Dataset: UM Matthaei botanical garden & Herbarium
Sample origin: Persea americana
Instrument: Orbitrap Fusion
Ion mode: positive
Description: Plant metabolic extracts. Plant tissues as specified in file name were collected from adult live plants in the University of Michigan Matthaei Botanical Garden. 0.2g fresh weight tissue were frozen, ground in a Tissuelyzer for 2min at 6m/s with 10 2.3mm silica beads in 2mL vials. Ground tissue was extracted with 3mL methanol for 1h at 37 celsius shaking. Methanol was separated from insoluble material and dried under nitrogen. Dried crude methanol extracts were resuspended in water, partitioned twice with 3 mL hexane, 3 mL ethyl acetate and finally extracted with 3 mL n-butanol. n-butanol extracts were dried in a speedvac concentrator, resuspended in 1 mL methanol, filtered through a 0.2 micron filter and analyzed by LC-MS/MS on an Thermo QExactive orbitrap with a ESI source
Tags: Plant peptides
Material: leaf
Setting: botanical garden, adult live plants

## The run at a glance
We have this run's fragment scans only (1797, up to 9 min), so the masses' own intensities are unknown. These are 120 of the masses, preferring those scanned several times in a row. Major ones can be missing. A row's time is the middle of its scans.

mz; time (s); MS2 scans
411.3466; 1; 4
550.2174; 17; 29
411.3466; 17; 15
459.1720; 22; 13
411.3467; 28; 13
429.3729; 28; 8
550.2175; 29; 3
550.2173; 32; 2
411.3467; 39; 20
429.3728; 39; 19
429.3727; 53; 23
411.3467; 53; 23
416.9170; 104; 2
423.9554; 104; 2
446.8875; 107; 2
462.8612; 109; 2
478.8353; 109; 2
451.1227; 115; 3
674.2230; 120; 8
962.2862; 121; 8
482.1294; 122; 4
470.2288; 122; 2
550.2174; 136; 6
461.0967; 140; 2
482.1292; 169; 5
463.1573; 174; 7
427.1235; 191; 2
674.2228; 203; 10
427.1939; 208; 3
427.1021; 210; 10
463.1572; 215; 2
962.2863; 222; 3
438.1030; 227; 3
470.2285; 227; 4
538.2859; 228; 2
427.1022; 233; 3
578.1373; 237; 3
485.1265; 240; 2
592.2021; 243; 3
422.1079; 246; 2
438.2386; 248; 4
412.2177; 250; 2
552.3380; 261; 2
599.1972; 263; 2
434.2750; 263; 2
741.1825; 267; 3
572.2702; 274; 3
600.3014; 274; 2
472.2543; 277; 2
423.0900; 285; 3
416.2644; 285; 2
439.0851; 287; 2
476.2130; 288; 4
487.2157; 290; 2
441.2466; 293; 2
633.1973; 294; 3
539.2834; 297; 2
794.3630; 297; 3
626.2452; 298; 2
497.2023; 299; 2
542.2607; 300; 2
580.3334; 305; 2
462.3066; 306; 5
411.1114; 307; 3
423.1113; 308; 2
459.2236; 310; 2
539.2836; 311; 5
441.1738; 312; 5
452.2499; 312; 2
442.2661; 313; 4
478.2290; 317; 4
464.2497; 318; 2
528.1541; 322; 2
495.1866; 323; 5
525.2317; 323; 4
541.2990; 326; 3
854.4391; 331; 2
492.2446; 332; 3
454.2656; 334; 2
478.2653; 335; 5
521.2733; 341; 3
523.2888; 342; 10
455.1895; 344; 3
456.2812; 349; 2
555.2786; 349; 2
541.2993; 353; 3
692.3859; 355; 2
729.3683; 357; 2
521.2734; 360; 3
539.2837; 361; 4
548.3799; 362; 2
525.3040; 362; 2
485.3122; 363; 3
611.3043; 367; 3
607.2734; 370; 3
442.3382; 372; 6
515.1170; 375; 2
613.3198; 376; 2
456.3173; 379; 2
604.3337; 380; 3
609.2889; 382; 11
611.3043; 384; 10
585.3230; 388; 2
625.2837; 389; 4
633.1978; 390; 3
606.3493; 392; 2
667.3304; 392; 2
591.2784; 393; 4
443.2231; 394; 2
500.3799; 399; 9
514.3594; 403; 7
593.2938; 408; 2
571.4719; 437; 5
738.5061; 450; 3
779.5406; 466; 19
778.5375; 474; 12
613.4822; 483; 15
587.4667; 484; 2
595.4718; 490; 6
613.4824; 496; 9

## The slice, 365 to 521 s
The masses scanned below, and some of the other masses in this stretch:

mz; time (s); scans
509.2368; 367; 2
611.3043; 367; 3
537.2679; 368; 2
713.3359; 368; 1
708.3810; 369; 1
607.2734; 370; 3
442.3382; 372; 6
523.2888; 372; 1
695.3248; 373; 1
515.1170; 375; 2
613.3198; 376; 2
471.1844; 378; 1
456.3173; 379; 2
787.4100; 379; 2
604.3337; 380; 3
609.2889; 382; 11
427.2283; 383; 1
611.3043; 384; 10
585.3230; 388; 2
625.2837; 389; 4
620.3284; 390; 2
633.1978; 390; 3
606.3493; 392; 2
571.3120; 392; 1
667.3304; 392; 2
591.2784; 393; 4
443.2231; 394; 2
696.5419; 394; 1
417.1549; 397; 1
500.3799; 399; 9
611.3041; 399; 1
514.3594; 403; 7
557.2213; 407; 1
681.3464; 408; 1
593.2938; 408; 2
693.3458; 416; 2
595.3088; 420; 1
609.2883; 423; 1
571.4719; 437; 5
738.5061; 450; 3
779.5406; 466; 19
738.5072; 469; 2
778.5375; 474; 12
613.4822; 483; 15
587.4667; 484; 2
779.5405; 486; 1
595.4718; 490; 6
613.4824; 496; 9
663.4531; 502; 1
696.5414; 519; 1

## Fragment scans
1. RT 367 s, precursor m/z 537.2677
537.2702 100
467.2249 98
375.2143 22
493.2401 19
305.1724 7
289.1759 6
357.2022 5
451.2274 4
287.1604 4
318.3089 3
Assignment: Ion formula probably C26H42NaO10+.
Peak assignments: 305.1724 C16H26NaO4+ | 375.2143 C20H32NaO5+ | 467.2249 C22H36NaO9+ | 493.2401 C24H38NaO9+ | 537.2702 precursor

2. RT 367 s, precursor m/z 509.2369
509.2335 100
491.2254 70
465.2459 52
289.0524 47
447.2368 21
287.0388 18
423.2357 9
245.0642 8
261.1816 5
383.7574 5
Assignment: Likely formula C24H38O10 ([M+Na]+, ion C24H38NaO10+).
Peak assignments: 245.0642 C8H14NaO7+ | 261.1816 C15H26NaO2+ | 289.0524 C9H14NaO9+ | 423.2357 C21H36NaO7+ | 447.2368 C23H36NaO7+ | 465.2459 C23H38NaO8+ | 491.2254 C24H36NaO9+ | 509.2335 precursor

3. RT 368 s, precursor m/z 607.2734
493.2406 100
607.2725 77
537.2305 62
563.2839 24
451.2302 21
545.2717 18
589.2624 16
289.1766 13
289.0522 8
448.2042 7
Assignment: Likely formula C29H44O12 ([M+Na]+, ion C29H44NaO12+).
Peak assignments: 289.0522 C9H14NaO9+ | 289.1766 C16H26NaO3+ | 451.2302 C22H36NaO8+ | 493.2406 C24H38NaO9+ | 537.2305 C25H38NaO11+ | 545.2717 C28H42NaO9+ | 563.2839 C28H44NaO10+ | 589.2624 C29H42NaO11+ | 607.2725 precursor

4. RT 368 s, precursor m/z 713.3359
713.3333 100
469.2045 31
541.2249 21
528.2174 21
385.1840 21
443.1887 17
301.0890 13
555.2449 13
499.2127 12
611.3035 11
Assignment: Likely formula C33H54O15 ([M+Na]+, ion C33H54NaO15+). Another ion of the same compound would help confirm this.
Peak assignments: 301.0890 C11H18NaO8+ | 385.1840 C17H30NaO8+ | 443.1887 C19H32NaO10+ | 469.2045 C21H34NaO10+ | 528.2174 C23H37NaO12+• | 541.2249 C24H38NaO12+ | 555.2449 C27H39O12+ | 611.3035 C29H48NaO12+ | 713.3333 precursor

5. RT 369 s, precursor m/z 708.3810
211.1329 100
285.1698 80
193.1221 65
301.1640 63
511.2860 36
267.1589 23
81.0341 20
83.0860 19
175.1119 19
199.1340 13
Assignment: Comes out with scan 4, and together they fit one molecule, C33H54O15, as [M+Na]+ there and [M+NH4]+ here. That would make the ion C33H58NO15+.
Peak assignments: 81.0341 C5H5O+ | 83.0860 C6H11+ | 175.1119 C12H15O+ | 193.1221 C12H17O2+ | 199.1340 C11H19O3+ | 211.1329 C12H19O3+ | 267.1589 C15H23O4+ | 285.1698 C15H25O5+ | 301.1640 C15H25O6+

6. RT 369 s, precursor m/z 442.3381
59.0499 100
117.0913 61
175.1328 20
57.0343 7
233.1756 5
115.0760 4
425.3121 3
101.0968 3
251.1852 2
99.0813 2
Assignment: Likely PPG (7), CC(O)COC(C)COC(C)COC(C)COC(C)COC(C)COC(C)CO (C21H44O8, [M+NH4]+).
Peak assignments: 57.0343 C3H5O+ | 59.0499 C3H7O+ | 115.0760 C6H11O2+ | 117.0913 C6H13O2+ | 175.1328 C9H19O3+ | 233.1756 C12H25O4+
Possible structures for C21H44O8 [M+NH4]+ (probability): PPG (7), CC(O)COC(C)COC(C)COC(C)COC(C)COC(C)COC(C)CO: 0.86 | CC(O)COCC(C)OCC(C)OCC(C)OCC(C)OCC(C)OCC(C)O: 0.03 | something else: 0.11

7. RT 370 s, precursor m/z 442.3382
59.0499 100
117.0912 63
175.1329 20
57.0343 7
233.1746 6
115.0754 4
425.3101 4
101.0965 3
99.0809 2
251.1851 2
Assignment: Likely PPG (7), CC(O)COC(C)COC(C)COC(C)COC(C)COC(C)COC(C)CO (C21H44O8, [M+NH4]+).
Peak assignments: 57.0343 C3H5O+ | 59.0499 C3H7O+ | 115.0754 C6H11O2+ | 117.0912 C6H13O2+ | 175.1329 C9H19O3+ | 233.1746 C12H25O4+ | 425.3101 C21H45O8+
Possible structures for C21H44O8 [M+NH4]+ (probability): PPG (7), CC(O)COC(C)COC(C)COC(C)COC(C)COC(C)COC(C)CO: 0.86 | CC(O)COCC(C)OCC(C)OCC(C)OCC(C)OCC(C)OCC(C)O: 0.03 | something else: 0.11

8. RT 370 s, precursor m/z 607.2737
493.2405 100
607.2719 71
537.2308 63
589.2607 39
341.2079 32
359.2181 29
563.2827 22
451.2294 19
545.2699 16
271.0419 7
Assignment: Likely formula C29H44O12 ([M+Na]+, ion C29H44NaO12+).
Peak assignments: 271.0419 C9H12NaO8+ | 341.2079 C20H30NaO3+ | 359.2181 C20H32NaO4+ | 451.2294 C22H36NaO8+ | 493.2405 C24H38NaO9+ | 537.2308 C25H38NaO11+ | 563.2827 C28H44NaO10+ | 589.2607 C29H42NaO11+ | 607.2719 precursor

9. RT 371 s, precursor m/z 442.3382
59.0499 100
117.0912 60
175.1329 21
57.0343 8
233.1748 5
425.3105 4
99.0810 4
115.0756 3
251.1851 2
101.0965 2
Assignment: Likely PPG (7), CC(O)COC(C)COC(C)COC(C)COC(C)COC(C)COC(C)CO (C21H44O8, [M+NH4]+).
Peak assignments: 57.0343 C3H5O+ | 59.0499 C3H7O+ | 117.0912 C6H13O2+ | 175.1329 C9H19O3+ | 233.1748 C12H25O4+
Possible structures for C21H44O8 [M+NH4]+ (probability): PPG (7), CC(O)COC(C)COC(C)COC(C)COC(C)COC(C)COC(C)CO: 0.86 | CC(O)COCC(C)OCC(C)OCC(C)OCC(C)OCC(C)OCC(C)O: 0.03 | something else: 0.11

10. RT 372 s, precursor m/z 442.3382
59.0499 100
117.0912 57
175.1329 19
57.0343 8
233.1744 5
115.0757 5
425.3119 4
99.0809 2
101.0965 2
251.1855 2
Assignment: Likely PPG (7), CC(O)COC(C)COC(C)COC(C)COC(C)COC(C)COC(C)CO (C21H44O8, [M+NH4]+).
Peak assignments: 57.0343 C3H5O+ | 59.0499 C3H7O+ | 115.0757 C6H11O2+ | 117.0912 C6H13O2+ | 175.1329 C9H19O3+ | 233.1744 C12H25O4+ | 425.3119 C21H45O8+
Possible structures for C21H44O8 [M+NH4]+ (probability): PPG (7), CC(O)COC(C)COC(C)COC(C)COC(C)COC(C)COC(C)CO: 0.86 | CC(O)COCC(C)OCC(C)OCC(C)OCC(C)OCC(C)OCC(C)O: 0.03 | something else: 0.11

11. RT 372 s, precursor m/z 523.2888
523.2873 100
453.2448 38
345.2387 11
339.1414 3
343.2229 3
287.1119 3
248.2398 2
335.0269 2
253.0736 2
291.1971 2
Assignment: Likely formula C26H44O9 ([M+Na]+, ion C26H44NaO9+).
Peak assignments: 287.1119 C13H19O7+ | 339.1414 C15H24NaO7+ | 453.2448 C22H38NaO8+ | 523.2873 precursor

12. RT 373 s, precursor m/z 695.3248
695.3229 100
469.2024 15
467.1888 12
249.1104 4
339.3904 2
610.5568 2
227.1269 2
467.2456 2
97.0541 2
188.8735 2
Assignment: The ion is C33H52NaO14+. Another ion of the same compound would help confirm this.

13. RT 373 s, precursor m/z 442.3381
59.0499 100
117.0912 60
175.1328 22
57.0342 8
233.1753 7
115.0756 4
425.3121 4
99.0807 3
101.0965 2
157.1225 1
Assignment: Likely PPG (7), CC(O)COC(C)COC(C)COC(C)COC(C)COC(C)COC(C)CO (C21H44O8, [M+NH4]+).
Peak assignments: 57.0342 C3H5O+ | 59.0499 C3H7O+ | 115.0756 C6H11O2+ | 117.0912 C6H13O2+ | 175.1328 C9H19O3+ | 233.1753 C12H25O4+ | 425.3121 C21H45O8+
Possible structures for C21H44O8 [M+NH4]+ (probability): PPG (7), CC(O)COC(C)COC(C)COC(C)COC(C)COC(C)COC(C)CO: 0.86 | CC(O)COCC(C)OCC(C)OCC(C)OCC(C)OCC(C)OCC(C)O: 0.03 | something else: 0.11

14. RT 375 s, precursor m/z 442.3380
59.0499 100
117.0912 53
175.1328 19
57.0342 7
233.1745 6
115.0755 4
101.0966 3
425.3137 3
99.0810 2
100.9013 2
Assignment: Likely PPG (7), CC(O)COC(C)COC(C)COC(C)COC(C)COC(C)COC(C)CO (C21H44O8, [M+NH4]+).
Peak assignments: 57.0342 C3H5O+ | 59.0499 C3H7O+ | 117.0912 C6H13O2+ | 175.1328 C9H19O3+ | 233.1745 C12H25O4+
Possible structures for C21H44O8 [M+NH4]+ (probability): PPG (7), CC(O)COC(C)COC(C)COC(C)COC(C)COC(C)COC(C)CO: 0.86 | CC(O)COCC(C)OCC(C)OCC(C)OCC(C)OCC(C)OCC(C)O: 0.03 | something else: 0.11

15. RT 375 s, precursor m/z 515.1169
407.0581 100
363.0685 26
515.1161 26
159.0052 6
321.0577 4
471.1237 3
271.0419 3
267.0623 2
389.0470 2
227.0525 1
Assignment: Likely formula C23H24O12 ([M+Na]+, ion C23H24NaO12+).
Peak assignments: 159.0052 C7H4NaO3+ | 363.0685 C15H16NaO9+ | 407.0581 C16H16NaO11+ | 515.1161 precursor

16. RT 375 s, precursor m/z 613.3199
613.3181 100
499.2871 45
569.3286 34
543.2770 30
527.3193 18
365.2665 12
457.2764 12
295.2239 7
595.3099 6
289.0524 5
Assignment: Neutral losses: H2O to 595.3099, CO2 to 569.3286, C3H2O3 to 527.3193. Ranked ion formulas (unconfirmed): C29H50NaO12+ 0.19.

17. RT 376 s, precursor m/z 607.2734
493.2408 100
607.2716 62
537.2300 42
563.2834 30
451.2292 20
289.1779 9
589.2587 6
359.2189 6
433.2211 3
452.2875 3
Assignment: Likely formula C29H44O12 ([M+Na]+, ion C29H44NaO12+).
Peak assignments: 289.1779 C16H26NaO3+ | 359.2189 C20H32NaO4+ | 451.2292 C22H36NaO8+ | 493.2408 C24H38NaO9+ | 537.2300 C25H38NaO11+ | 563.2834 C28H44NaO10+ | 607.2716 precursor

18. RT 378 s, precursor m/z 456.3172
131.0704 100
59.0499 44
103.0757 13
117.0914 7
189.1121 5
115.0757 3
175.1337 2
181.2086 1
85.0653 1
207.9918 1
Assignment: Likely formula C21H42O9 ([M+NH4]+, ion C21H46NO9+).
Peak assignments: 59.0499 C3H7O+ | 103.0757 C5H11O2+ | 117.0914 C6H13O2+ | 131.0704 C6H11O3+ | 189.1121 C9H17O4+
Possible structures for C21H42O9 [M+NH4]+ (probability): CC(O)COC(C)COC(C)COC(C)COC(C)COC(C)COC(C)C(=O)O (in silico): 0.15 | CC(O)COC(C)COC(C)COC(C)COC(C)COC(C)COCCC(=O)O: 0.05 | something else: 0.80

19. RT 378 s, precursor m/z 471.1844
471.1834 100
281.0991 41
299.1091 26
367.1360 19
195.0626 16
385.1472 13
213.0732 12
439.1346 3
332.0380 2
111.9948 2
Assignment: Likely CC(O)CC(=O)OC(C)CC(=O)OC(C)CC(=O)OC(C)CC(=O)OC(C)CC(=O)O (C20H32O11, [M+Na]+). Likely class: Carboxylic acids and derivatives.
Peak assignments: 195.0626 C8H12NaO4+ | 213.0732 C8H14NaO5+ | 281.0991 C12H18NaO6+ | 299.1091 C12H20NaO7+ | 367.1360 C16H24NaO8+ | 385.1472 C16H26NaO9+ | 471.1834 precursor
Possible structures for C20H32O11 [M+Na]+ (probability): CC(O)CC(=O)OC(C)CC(=O)OC(C)CC(=O)OC(C)CC(=O)OC(C)CC(=O)O: 0.78 | something else: 0.22

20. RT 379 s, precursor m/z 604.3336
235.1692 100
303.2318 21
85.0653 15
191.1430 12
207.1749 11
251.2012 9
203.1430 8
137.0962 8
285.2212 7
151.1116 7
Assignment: Ion formula probably C29H50NO12+.
Peak assignments: 85.0653 C5H9O+ | 137.0962 C9H13O+ | 151.1116 C10H15O+ | 191.1430 C13H19O+ | 203.1430 C14H19O+ | 207.1749 C14H23O+ | 235.1692 C15H23O2+ | 251.2012 C16H27O2+ | 285.2212 C20H29O+ | 303.2318 C20H31O2+

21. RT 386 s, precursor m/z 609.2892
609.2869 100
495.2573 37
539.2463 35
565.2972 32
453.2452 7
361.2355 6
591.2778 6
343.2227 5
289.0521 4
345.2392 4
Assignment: Likely formula C29H46O12 ([M+Na]+, ion C29H46NaO12+).
Peak assignments: 289.0521 C9H14NaO9+ | 345.2392 C20H34NaO3+ | 361.2355 C20H34NaO4+ | 453.2452 C22H38NaO8+ | 539.2463 C25H40NaO11+ | 565.2972 C28H46NaO10+ | 591.2778 C29H44NaO11+ | 609.2869 precursor

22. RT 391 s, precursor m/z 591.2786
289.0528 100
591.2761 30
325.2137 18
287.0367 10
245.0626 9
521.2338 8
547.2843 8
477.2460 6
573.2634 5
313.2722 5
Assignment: Likely formula C29H44O11 ([M+Na]+, ion C29H44NaO11+).
Peak assignments: 245.0626 C8H14NaO7+ | 287.0367 C9H12NaO9+ | 289.0528 C9H14NaO9+ | 325.2137 C20H30NaO2+ | 477.2460 C24H38NaO8+ | 591.2761 precursor

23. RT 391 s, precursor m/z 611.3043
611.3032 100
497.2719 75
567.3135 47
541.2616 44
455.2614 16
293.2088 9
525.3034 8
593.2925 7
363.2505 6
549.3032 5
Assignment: Likely formula C29H48O12 ([M+Na]+, ion C29H48NaO12+).
Peak assignments: 293.2088 C16H30NaO3+ | 363.2505 C20H36NaO4+ | 455.2614 C22H40NaO8+ | 497.2719 C24H42NaO9+ | 525.3034 C26H46NaO9+ | 541.2616 C25H42NaO11+ | 549.3032 C28H46NaO9+ | 567.3135 C28H48NaO10+ | 593.2925 C29H46NaO11+ | 611.3032 precursor

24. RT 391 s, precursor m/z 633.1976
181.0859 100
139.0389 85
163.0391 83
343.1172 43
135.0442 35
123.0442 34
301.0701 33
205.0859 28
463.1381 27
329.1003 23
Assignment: Likely formula C34H32O12 ([M+H]+, ion C34H33O12+).
Peak assignments: 123.0442 C7H7O2+ | 135.0442 C8H7O2+ | 139.0389 C7H7O3+ | 163.0391 C9H7O3+ | 181.0859 C10H13O3+ | 205.0859 C12H13O3+ | 301.0701 C16H13O6+ | 343.1172 C19H19O6+ | 463.1381 C26H23O8+

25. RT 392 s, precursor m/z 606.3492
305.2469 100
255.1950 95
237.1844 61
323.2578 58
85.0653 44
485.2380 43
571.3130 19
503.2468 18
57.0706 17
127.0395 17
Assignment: Likely formula C29H48O12 ([M+NH4]+, ion C29H52NO12+).
Peak assignments: 57.0706 C4H9+ | 85.0653 C5H9O+ | 127.0395 C6H7O3+ | 237.1844 C15H25O2+ | 255.1950 C15H27O3+ | 305.2469 C20H33O2+ | 323.2578 C20H35O3+ | 503.2468 C24H39O11+ | 571.3130 C29H47O11+

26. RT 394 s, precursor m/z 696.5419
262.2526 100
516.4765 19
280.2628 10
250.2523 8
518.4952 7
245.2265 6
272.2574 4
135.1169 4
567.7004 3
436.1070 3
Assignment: Likely formula C40H73NO8 ([M+H]+, ion C40H74NO8+).
Peak assignments: 245.2265 C18H29+ | 250.2523 C17H32N+ | 262.2526 C18H32N+ | 272.2574 C16H34NO2+ | 280.2628 C18H34NO+ | 516.4765 C34H62NO2+ | 518.4952 C34H64NO2+

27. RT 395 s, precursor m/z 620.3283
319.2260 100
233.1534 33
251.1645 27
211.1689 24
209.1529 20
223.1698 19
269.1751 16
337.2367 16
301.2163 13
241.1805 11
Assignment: Ion formula probably C29H50NO13+.
Peak assignments: 209.1529 C13H21O2+ | 211.1689 C13H23O2+ | 223.1698 C14H23O2+ | 233.1534 C15H21O2+ | 241.1805 C14H25O3+ | 251.1645 C15H23O3+ | 269.1751 C15H25O4+ | 301.2163 C20H29O2+ | 319.2260 C20H31O3+ | 337.2367 C20H33O4+

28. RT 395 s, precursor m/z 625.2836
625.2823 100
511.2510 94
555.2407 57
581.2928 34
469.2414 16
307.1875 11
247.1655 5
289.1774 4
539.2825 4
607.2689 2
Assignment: Likely formula C29H46O13 ([M+Na]+, ion C29H46NaO13+).
Peak assignments: 289.1774 C16H26NaO3+ | 307.1875 C16H28NaO4+ | 469.2414 C22H38NaO9+ | 511.2510 C24H40NaO10+ | 539.2825 C26H44NaO10+ | 555.2407 C25H40NaO12+ | 581.2928 C28H46NaO11+ | 625.2823 precursor

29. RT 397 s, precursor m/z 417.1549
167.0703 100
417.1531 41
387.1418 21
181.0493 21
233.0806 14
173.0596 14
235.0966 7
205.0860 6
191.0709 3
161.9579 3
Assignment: The ion is C22H25O8+. Likely class: Furanoid lignans.
Peak assignments: 167.0703 C9H11O3+ | 173.0596 C11H9O2+ | 181.0493 C9H9O4+ | 205.0860 C12H13O3+ | 233.0806 C13H13O4+ | 235.0966 C13H15O4+ | 417.1531 precursor
Possible structures for C22H26O9 [M+H-H2O]+ (probability): Ciwujiatone, COc1cc(C(=O)C2COC(c3cc(OC)c(O)c(OC)c3)C2CO)cc(OC)c1O: 0.34 | something else: 0.66

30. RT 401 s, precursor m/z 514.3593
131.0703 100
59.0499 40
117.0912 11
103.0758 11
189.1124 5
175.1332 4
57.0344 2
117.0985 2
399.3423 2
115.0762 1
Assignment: Likely formula C24H48O10 ([M+NH4]+, ion C24H52NO10+).
Peak assignments: 59.0499 C3H7O+ | 103.0758 C5H11O2+ | 117.0912 C6H13O2+ | 131.0703 C6H11O3+ | 175.1332 C9H19O3+ | 189.1124 C9H17O4+
Possible structures for C24H48O10 [M+NH4]+ (probability): CC(O)COC(C)COC(C)COC(C)COC(C)COC(C)COC(C)COC(C)C(=O)O (in silico): 0.16 | CC(O)COC(C)COC(C)COC(C)C(=O)OC(C)COC(C)COC(C)COC(C)CO: 0.08 | CC(O)COC(C)COC(C)COC(C)COC(C)COC(C)COC(C)COCCC(=O)O: 0.04 | something else: 0.72

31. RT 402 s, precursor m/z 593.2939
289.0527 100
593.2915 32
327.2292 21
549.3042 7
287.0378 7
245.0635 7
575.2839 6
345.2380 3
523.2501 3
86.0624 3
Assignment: Likely formula C29H46O11 ([M+Na]+, ion C29H46NaO11+).
Peak assignments: 245.0635 C8H14NaO7+ | 287.0378 C9H12NaO9+ | 289.0527 C9H14NaO9+ | 327.2292 C20H32NaO2+ | 549.3042 C28H46NaO9+ | 575.2839 C29H44NaO10+ | 593.2915 precursor

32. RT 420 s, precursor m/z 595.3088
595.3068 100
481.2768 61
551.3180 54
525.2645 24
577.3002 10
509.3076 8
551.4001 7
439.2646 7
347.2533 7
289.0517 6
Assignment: Ion formula probably C29H48NaO11+.
Peak assignments: 481.2768 C24H42NaO8+ | 509.3076 C26H46NaO8+ | 551.3180 C28H48NaO9+ | 577.3002 C29H46NaO10+ | 595.3068 precursor

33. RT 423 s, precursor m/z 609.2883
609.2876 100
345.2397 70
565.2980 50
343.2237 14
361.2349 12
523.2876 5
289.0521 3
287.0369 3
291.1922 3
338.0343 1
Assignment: Likely formula C29H46O12 ([M+Na]+, ion C29H46NaO12+).
Peak assignments: 287.0369 C9H12NaO9+ | 289.0521 C9H14NaO9+ | 291.1922 C16H28NaO3+ | 343.2237 C20H32NaO3+ | 345.2397 C20H34NaO3+ | 361.2349 C20H34NaO4+ | 523.2876 C26H44NaO9+ | 565.2980 C28H46NaO10+ | 609.2876 precursor

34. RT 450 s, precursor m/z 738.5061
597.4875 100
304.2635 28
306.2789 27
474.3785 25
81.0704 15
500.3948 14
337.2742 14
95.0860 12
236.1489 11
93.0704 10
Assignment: phosphatidylethanolamine; PE 36:5; C41H72NO8P; [M+H]+.
Peak assignments: 81.0704 C6H9+ | 93.0704 C7H9+ | 95.0860 C7H11+ | 236.1489 C10H22NO5+ | 304.2635 C20H34NO+ | 306.2789 C20H36NO+ | 337.2742 C21H37O3+ | 597.4875 C39H65O4+

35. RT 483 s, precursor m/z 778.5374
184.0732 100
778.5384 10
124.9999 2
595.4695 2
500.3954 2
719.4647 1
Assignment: phosphatidylcholine; PC 36:6; C44H76NO8P; [M+H]+. Only the total of carbons and double bonds is known.
Peak assignments: 184.0732 C5H15NO4P+ | 778.5384 precursor

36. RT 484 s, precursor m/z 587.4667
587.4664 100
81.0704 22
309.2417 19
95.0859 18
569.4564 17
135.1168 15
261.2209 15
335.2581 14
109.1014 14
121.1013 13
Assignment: The ion is C37H63O5+.
Peak assignments: 81.0704 C6H9+ | 95.0859 C7H11+ | 109.1014 C8H13+ | 121.1013 C9H13+ | 135.1168 C10H15+ | 261.2209 C18H29O+ | 309.2417 C19H33O3+ | 335.2581 C21H35O3+ | 569.4564 C37H61O4+ | 587.4664 precursor

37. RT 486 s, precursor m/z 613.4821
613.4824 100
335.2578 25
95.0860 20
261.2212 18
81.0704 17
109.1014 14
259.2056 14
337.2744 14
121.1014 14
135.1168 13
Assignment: Likely formula C39H64O5 ([M+H]+, ion C39H65O5+). Likely class: Glycerolipids.
Peak assignments: 81.0704 C6H9+ | 95.0860 C7H11+ | 109.1014 C8H13+ | 121.1014 C9H13+ | 135.1168 C10H15+ | 259.2056 C18H27O+ | 261.2212 C18H29O+ | 335.2578 C21H35O3+ | 337.2744 C21H37O3+ | 613.4824 precursor

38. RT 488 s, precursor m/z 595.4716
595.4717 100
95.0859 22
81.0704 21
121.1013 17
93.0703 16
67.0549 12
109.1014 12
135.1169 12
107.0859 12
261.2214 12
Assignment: The ion is C39H63O4+.
Peak assignments: 67.0549 C5H7+ | 81.0704 C6H9+ | 93.0703 C7H9+ | 95.0859 C7H11+ | 107.0859 C8H11+ | 109.1014 C8H13+ | 121.1013 C9H13+ | 135.1169 C10H15+ | 261.2214 C18H29O+ | 595.4717 precursor

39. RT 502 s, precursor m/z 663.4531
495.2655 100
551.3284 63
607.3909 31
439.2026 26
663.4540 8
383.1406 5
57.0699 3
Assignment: [M+H]+ of Tris(2,4-di-tert-butylphenyl)phosphate (C42H63O4P); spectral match. CC(C)(C)c1ccc(OP(=O)(Oc2ccc(C(C)(C)C)cc2C(C)(C)C)Oc2ccc(C(C)(C)C)cc2C(C)(C)C)c(C(C)(C)C)c1.
Peak assignments: 383.1406 C22H24O4P+ | 439.2026 C26H32O4P+ | 495.2655 C30H40O4P+ | 551.3284 C34H48O4P+ | 607.3909 C38H56O4P+ | 663.4540 precursor

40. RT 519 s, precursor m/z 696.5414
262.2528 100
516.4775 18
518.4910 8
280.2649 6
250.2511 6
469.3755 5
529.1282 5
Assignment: Likely formula C40H73NO8 ([M+H]+, ion C40H74NO8+). Likely class: Sphingolipids.
Peak assignments: 262.2528 C18H32N+ | 280.2649 C18H34NO+ | 516.4775 C34H62NO2+

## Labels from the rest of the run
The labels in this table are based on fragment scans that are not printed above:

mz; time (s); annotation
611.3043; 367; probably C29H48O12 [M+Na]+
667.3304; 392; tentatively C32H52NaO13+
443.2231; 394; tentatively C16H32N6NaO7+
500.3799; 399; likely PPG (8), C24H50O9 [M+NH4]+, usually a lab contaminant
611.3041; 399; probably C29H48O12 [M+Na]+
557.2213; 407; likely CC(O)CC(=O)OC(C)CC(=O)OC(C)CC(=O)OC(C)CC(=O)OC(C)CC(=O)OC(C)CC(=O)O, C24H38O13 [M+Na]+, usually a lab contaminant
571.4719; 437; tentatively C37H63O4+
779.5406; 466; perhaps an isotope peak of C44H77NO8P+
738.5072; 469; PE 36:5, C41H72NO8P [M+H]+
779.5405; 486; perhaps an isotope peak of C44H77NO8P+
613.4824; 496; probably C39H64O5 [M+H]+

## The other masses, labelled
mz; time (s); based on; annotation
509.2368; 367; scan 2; probably C24H38O10 [M+Na]+
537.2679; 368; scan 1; tentatively C26H42NaO10+
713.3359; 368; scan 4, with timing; probably [M+Na]+ of the molecule that gives 708.3810 (C33H54O15)
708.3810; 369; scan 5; probably C33H54O15 [M+NH4]+
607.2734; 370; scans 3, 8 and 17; probably C29H44O12 [M+Na]+
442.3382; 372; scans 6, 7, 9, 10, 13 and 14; likely PPG (7), C21H44O8 [M+NH4]+, usually a lab contaminant
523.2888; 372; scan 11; probably C26H44O9 [M+Na]+
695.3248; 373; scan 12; probably C33H52NaO14+
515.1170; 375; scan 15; probably C23H24O12 [M+Na]+
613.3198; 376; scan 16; not assigned
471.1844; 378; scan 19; likely CC(O)CC(=O)OC(C)CC(=O)OC(C)CC(=O)OC(C)CC(=O)OC(C)CC(=O)O, C20H32O11 [M+Na]+
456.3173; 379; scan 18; probably C21H42O9 [M+NH4]+
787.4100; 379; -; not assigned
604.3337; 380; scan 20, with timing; probably [M+NH4]+ of the molecule that gives 609.2889 (C29H46O12)
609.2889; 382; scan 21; probably C29H46O12 [M+Na]+
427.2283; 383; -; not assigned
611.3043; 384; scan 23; probably C29H48O12 [M+Na]+
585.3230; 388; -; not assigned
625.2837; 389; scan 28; probably C29H46O13 [M+Na]+
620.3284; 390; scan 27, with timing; probably [M+NH4]+ of the molecule that gives 625.2837 (C29H46O13)
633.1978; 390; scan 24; probably C34H32O12 [M+H]+
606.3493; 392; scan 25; probably C29H48O12 [M+NH4]+
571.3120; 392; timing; probably [M+H-H2O]+ of the molecule that gives 606.3493 (C29H48O12)
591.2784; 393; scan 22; probably C29H44O11 [M+Na]+
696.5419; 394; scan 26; probably C40H73NO8 [M+H]+
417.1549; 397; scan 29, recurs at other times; C22H25O8+ (perhaps background, or a peak's tail)
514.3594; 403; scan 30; probably C24H48O10 [M+NH4]+
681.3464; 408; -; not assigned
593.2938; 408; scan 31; probably C29H46O11 [M+Na]+
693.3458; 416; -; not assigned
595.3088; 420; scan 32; tentatively C29H48NaO11+
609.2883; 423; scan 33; probably C29H46O12 [M+Na]+
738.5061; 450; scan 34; PE 36:5, C41H72NO8P [M+H]+
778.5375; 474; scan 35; PC 36:6, C44H76NO8P [M+H]+
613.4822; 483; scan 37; probably C39H64O5 [M+H]+
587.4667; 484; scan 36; C37H63O5+
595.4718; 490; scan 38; C39H63O4+
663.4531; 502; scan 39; putatively Tris(2,4-di-tert-butylphenyl)phosphate, C42H63O4P [M+H]+, usually a lab contaminant
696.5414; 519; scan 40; probably C40H73NO8 [M+H]+

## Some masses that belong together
- At 369 s, 2 masses probably come from one molecule, C33H54O15: 708.3810 [M+NH4]+ and 713.3359 [M+Na]+.
- At 382 s, 2 masses probably come from one molecule, C29H46O12: 609.2889 [M+Na]+ and 604.3337 [M+NH4]+.
- At 389 s, 2 masses probably come from one molecule, C29H46O13: 625.2837 [M+Na]+ and 620.3284 [M+NH4]+.
- At 392 s, 2 masses probably come from one molecule, C29H48O12: 606.3493 [M+NH4]+ and 571.3120 [M+H-H2O]+.